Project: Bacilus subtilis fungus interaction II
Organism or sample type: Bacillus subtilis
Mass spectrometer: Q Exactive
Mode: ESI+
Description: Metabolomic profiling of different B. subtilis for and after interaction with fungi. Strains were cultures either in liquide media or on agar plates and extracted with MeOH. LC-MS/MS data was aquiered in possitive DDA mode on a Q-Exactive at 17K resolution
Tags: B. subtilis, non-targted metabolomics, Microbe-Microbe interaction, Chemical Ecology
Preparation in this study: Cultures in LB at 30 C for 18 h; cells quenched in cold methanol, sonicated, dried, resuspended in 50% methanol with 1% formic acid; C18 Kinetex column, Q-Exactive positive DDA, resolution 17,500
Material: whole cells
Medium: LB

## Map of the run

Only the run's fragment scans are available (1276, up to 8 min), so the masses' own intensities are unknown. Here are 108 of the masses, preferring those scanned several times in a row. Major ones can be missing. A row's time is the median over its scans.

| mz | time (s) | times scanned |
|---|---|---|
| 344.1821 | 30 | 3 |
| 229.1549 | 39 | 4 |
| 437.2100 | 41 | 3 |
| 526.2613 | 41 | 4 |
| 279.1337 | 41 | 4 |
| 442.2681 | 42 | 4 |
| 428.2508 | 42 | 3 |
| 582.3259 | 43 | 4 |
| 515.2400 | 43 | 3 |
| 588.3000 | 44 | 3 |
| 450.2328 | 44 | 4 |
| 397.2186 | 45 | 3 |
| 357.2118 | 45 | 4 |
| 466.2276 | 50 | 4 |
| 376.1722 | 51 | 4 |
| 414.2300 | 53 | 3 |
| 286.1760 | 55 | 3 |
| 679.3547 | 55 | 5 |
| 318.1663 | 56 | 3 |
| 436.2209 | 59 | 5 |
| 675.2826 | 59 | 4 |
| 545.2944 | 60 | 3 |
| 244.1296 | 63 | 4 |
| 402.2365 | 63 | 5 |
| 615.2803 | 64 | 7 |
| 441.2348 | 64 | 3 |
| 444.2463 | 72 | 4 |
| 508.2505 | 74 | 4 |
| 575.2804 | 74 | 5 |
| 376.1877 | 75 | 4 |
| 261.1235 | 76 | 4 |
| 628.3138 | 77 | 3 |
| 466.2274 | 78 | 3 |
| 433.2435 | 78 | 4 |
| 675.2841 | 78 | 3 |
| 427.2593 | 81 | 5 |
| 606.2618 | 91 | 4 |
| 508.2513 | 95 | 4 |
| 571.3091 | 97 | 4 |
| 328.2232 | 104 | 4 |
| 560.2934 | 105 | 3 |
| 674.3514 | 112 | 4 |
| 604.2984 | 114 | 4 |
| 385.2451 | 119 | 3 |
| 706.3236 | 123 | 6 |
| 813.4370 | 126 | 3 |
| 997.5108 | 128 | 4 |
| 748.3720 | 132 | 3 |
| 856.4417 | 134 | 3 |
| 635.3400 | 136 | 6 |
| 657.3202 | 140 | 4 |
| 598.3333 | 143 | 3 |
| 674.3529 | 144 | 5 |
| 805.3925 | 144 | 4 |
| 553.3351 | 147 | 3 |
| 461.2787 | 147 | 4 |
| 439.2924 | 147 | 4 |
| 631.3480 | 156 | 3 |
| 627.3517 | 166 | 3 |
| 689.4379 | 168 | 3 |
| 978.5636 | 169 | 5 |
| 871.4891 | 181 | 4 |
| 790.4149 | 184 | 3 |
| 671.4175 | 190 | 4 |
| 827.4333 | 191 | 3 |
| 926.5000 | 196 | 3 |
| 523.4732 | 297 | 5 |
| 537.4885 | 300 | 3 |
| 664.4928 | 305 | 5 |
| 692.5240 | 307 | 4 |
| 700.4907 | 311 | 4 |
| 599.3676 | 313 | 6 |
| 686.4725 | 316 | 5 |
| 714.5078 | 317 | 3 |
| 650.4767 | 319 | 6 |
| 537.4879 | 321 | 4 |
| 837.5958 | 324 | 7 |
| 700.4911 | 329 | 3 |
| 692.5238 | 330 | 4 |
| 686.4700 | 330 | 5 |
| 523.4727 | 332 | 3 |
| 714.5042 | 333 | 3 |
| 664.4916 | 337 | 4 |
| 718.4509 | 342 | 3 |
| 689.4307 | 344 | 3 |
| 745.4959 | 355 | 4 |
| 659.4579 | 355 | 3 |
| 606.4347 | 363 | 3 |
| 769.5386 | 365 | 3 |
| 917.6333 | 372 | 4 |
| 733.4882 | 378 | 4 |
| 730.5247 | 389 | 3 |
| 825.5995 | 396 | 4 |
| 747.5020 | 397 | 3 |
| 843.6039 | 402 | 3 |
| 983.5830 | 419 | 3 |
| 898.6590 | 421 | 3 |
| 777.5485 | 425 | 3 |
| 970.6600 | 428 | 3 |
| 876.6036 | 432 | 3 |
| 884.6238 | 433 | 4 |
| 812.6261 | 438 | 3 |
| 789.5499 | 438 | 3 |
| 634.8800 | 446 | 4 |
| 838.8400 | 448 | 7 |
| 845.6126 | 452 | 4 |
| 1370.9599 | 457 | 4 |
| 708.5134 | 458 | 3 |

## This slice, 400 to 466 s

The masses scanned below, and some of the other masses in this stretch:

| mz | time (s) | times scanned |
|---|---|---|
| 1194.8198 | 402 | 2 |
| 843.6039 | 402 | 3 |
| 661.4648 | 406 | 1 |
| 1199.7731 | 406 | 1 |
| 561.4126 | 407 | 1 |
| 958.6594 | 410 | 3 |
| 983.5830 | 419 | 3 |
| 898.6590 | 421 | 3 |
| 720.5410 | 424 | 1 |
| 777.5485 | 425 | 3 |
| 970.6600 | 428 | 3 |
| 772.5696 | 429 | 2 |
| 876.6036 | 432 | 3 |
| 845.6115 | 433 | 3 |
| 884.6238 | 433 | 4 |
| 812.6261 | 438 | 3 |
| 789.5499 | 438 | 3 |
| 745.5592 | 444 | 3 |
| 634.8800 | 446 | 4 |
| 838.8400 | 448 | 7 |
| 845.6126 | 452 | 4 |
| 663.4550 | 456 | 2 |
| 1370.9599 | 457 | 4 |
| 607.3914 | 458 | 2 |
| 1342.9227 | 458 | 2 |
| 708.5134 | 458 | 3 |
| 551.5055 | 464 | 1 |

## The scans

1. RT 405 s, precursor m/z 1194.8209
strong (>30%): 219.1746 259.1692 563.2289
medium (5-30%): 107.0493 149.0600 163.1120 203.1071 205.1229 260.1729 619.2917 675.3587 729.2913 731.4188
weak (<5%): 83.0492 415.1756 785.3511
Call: Best ion formula, uncertain: C73H112NO12+. Another ion of the same compound would help confirm this.
Assigned peaks: 83.0492 = C5H7O+; 107.0493 = C7H7O+; 149.0600 = C9H9O2+; 163.1120 = C11H15O+; 203.1071 = C13H15O2+; 205.1229 = C13H17O2+; 219.1746 = C15H23O+; 259.1692 = C17H23O2+; 415.1756 = C23H27O7+; 729.2913 = C41H45O12+; 731.4188 = C44H59O9+

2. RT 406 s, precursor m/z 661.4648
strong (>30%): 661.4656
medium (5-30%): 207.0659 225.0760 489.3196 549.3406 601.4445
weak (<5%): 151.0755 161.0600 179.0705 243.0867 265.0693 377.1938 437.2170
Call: C37H66NaO8+; most likely C37H66O8 as [M+Na]+. No structure assigned. This scan alone may not settle the call.
Assigned peaks: 151.0755 = C9H11O2+; 161.0600 = C10H9O2+; 179.0705 = C10H11O3+; 207.0659 = C11H11O4+; 225.0760 = C11H13O5+; 243.0867 = C11H15O6+; 265.0693 = C11H14NaO6+; 377.1938 = C19H30NaO6+; 437.2170 = C21H34NaO8+; 489.3196 = C27H46NaO6+; 549.3406 = C29H50NaO8+; 601.4445 = C35H62NaO6+ loss of C2H4O2; 661.4656 = C37H66NaO8+ (precursor)

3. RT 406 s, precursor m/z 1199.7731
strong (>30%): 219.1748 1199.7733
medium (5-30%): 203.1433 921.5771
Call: C73H108O12, seen as [M+Na]+; assigned to Antioxidant 1010, CC(C)(C)c1cc(CCC(=O)OCC(COC(=O)CCc2cc(C(C)(C)C)c(O)c(C(C)(C)C)c2)(COC(=O)CCc2cc(C(C)(C)C)c(O)c(C(C)(C)C)c2)COC(=O)CCc2cc(C(C)(C)C)c(O)c(C(C)(C)C)c2)cc(C(C)(C)C)c1O.
Assigned peaks: 203.1433 = C14H19O+; 219.1748 = C15H23O+ from *Cc1cc(C(C)(C)C)c(O)c(C(C)(C)C)c1; 921.5771 = C54H81O12+; 1199.7733 = C73H108NaO12+ (precursor)
Possible structures for C73H108O12 [M+Na]+ (probability): Antioxidant 1010, CC(C)(C)c1cc(CCC(=O)OCC(COC(=O)CCc2cc(C(C)(C)C)c(O)c(C(C)(C)C)c2)(COC(=O)CCc2cc(C(C)(C)C)c(O)c(C(C)(C)C)c2)COC(=O)CCc2cc(C(C)(C)C)c(O)c(C(C)(C)C)c2)cc(C(C)(C)C)c1O, p=93%; none of these, p=7%

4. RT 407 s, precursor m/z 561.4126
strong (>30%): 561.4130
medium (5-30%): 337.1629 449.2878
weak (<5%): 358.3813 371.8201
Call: Composition C32H58NaO6+; not identified further.
Assigned peaks: 337.1629 = C16H26NaO6+; 449.2878 = C24H42NaO6+; 561.4130 = C32H58NaO6+ (precursor)
Possible structures for C32H58O6 [M+Na]+ (probability): trioctyl pent-3-ene-1,2,5-tricarboxylate, CCCCCCCCOC(=O)CC=CC(CC(=O)OCCCCCCCC)C(=O)OCCCCCCCC, p=15%; none of these, p=85%

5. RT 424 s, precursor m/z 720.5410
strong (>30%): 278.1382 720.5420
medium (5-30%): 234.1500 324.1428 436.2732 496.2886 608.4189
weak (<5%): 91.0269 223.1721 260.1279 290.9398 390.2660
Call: Formula candidates: C42H74NO8+ 0.73. Top candidate: [M+H]+ of C42H73NO8. Under C42H74NO8+: assigned product ions: 608.4189 C34H58NO8+, 496.2886 C26H42NO8+, 390.2660 C23H36NO4+, 324.1428 C16H22NO6+, 278.1382 C15H20NO4+, 260.1279 C15H18NO3+, 234.1500 C14H20NO2+. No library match.

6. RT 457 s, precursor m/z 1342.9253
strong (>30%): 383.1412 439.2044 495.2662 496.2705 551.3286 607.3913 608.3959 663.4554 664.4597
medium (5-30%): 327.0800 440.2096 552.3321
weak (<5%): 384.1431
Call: Composition C84H130NO8P2+; not identified further. Another ion of the same compound would help confirm this. Much of the strong signal is not assigned to this ion.

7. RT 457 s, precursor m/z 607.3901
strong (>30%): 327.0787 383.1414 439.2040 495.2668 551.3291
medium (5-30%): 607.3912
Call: C38H56O4P+; most likely C38H55O4P as [M+H]+. No structure assigned.
Assigned peaks: 327.0787 = C18H16O4P+; 383.1414 = C22H24O4P+; 439.2040 = C26H32O4P+; 495.2668 = C30H40O4P+; 551.3291 = C34H48O4P+ loss of C4H8; 607.3912 = C38H56O4P+ (precursor)
Possible structures for C38H55O4P [M+H]+ (probability): CC(C)(C)c1ccc(OP(=O)(Oc2ccc(C(C)(C)C)cc2C(C)(C)C)Oc2ccc(C(C)(C)C)cc2C(C)(C)C)cc1 (in silico), p=16%; (2-tert-butylphenyl) bis(2,4-ditert-butylphenyl) phosphate, CC(C)(C)c1ccc(OP(=O)(Oc2ccccc2C(C)(C)C)Oc2ccc(C(C)(C)C)cc2C(C)(C)C)c(C(C)(C)C)c1, p=4%; none of these, p=80%

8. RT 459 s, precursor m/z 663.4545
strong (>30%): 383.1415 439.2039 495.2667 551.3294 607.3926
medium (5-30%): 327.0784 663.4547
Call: [M+H]+ of Tris(2,4-di-tert-butylphenyl)phosphate (C42H63O4P); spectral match. CC(C)(C)c1ccc(OP(=O)(Oc2ccc(C(C)(C)C)cc2C(C)(C)C)Oc2ccc(C(C)(C)C)cc2C(C)(C)C)c(C(C)(C)C)c1. Class: Organic acids and derivatives > Organic phosphoric acids and derivatives.
Assigned peaks: 383.1415 = C22H24O4P+; 439.2039 = C26H32O4P+; 495.2667 = C30H40O4P+; 551.3294 = C34H48O4P+; 607.3926 = C38H56O4P+ loss of C4H8; 663.4547 = C42H64O4P+ (precursor)

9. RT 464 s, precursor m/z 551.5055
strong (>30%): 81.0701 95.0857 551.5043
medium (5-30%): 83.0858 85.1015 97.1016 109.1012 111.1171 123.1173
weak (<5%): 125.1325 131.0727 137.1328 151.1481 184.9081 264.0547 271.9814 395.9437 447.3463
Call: Best ion formula, uncertain: C35H67O4+.
Assigned peaks: 81.0701 = C6H9+; 83.0858 = C6H11+; 85.1015 = C6H13+; 95.0857 = C7H11+; 97.1016 = C7H13+; 109.1012 = C8H13+; 111.1171 = C8H15+; 123.1173 = C9H15+; 125.1325 = C9H17+; 137.1328 = C10H17+; 151.1481 = C11H19+; 551.5043 = C35H67O4+ (precursor)

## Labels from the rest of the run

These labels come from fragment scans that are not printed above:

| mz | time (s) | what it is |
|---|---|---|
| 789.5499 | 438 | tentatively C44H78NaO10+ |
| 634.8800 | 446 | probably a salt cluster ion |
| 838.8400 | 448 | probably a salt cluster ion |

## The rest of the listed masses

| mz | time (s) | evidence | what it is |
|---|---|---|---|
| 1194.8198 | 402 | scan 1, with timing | probably [M+NH4]+ of the molecule that gives 1199.7731 (Antioxidant 1010), usually a lab contaminant |
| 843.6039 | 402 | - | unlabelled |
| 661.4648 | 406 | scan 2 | probably C37H66O8 [M+Na]+ |
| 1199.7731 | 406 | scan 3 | Antioxidant 1010, C73H108O12 [M+Na]+, usually a lab contaminant |
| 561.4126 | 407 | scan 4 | C32H58NaO6+ |
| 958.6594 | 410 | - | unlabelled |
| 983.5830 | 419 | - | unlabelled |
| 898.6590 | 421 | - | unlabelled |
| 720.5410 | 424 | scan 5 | unlabelled |
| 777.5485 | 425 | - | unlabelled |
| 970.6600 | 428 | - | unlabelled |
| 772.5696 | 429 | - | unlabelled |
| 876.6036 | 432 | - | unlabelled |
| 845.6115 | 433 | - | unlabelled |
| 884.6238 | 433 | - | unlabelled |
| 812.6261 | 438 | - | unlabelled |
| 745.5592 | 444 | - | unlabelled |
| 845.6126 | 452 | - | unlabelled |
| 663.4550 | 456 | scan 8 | putatively Tris(2,4-di-tert-butylphenyl)phosphate, C42H63O4P [M+H]+, usually a lab contaminant |
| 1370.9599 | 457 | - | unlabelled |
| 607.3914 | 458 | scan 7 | probably C38H55O4P [M+H]+ |
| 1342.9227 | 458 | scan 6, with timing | probably [2M+NH4]+ of the molecule that gives 663.4550 (putatively Tris(2,4-di-tert-butylphenyl)phosphate), usually a lab contaminant |
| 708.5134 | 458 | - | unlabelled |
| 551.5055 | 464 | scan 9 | tentatively C35H67O4+ |

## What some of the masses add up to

- At 406 s, 2 masses probably come from one molecule, Antioxidant 1010 (C73H108O12), usually a lab contaminant: 1199.7731 [M+Na]+ and 1194.8198 [M+NH4]+.
- At 456 s, 2 masses probably come from one molecule, putatively Tris(2,4-di-tert-butylphenyl)phosphate (C42H63O4P), usually a lab contaminant: 663.4550 [M+H]+ and 1342.9227 [2M+NH4]+.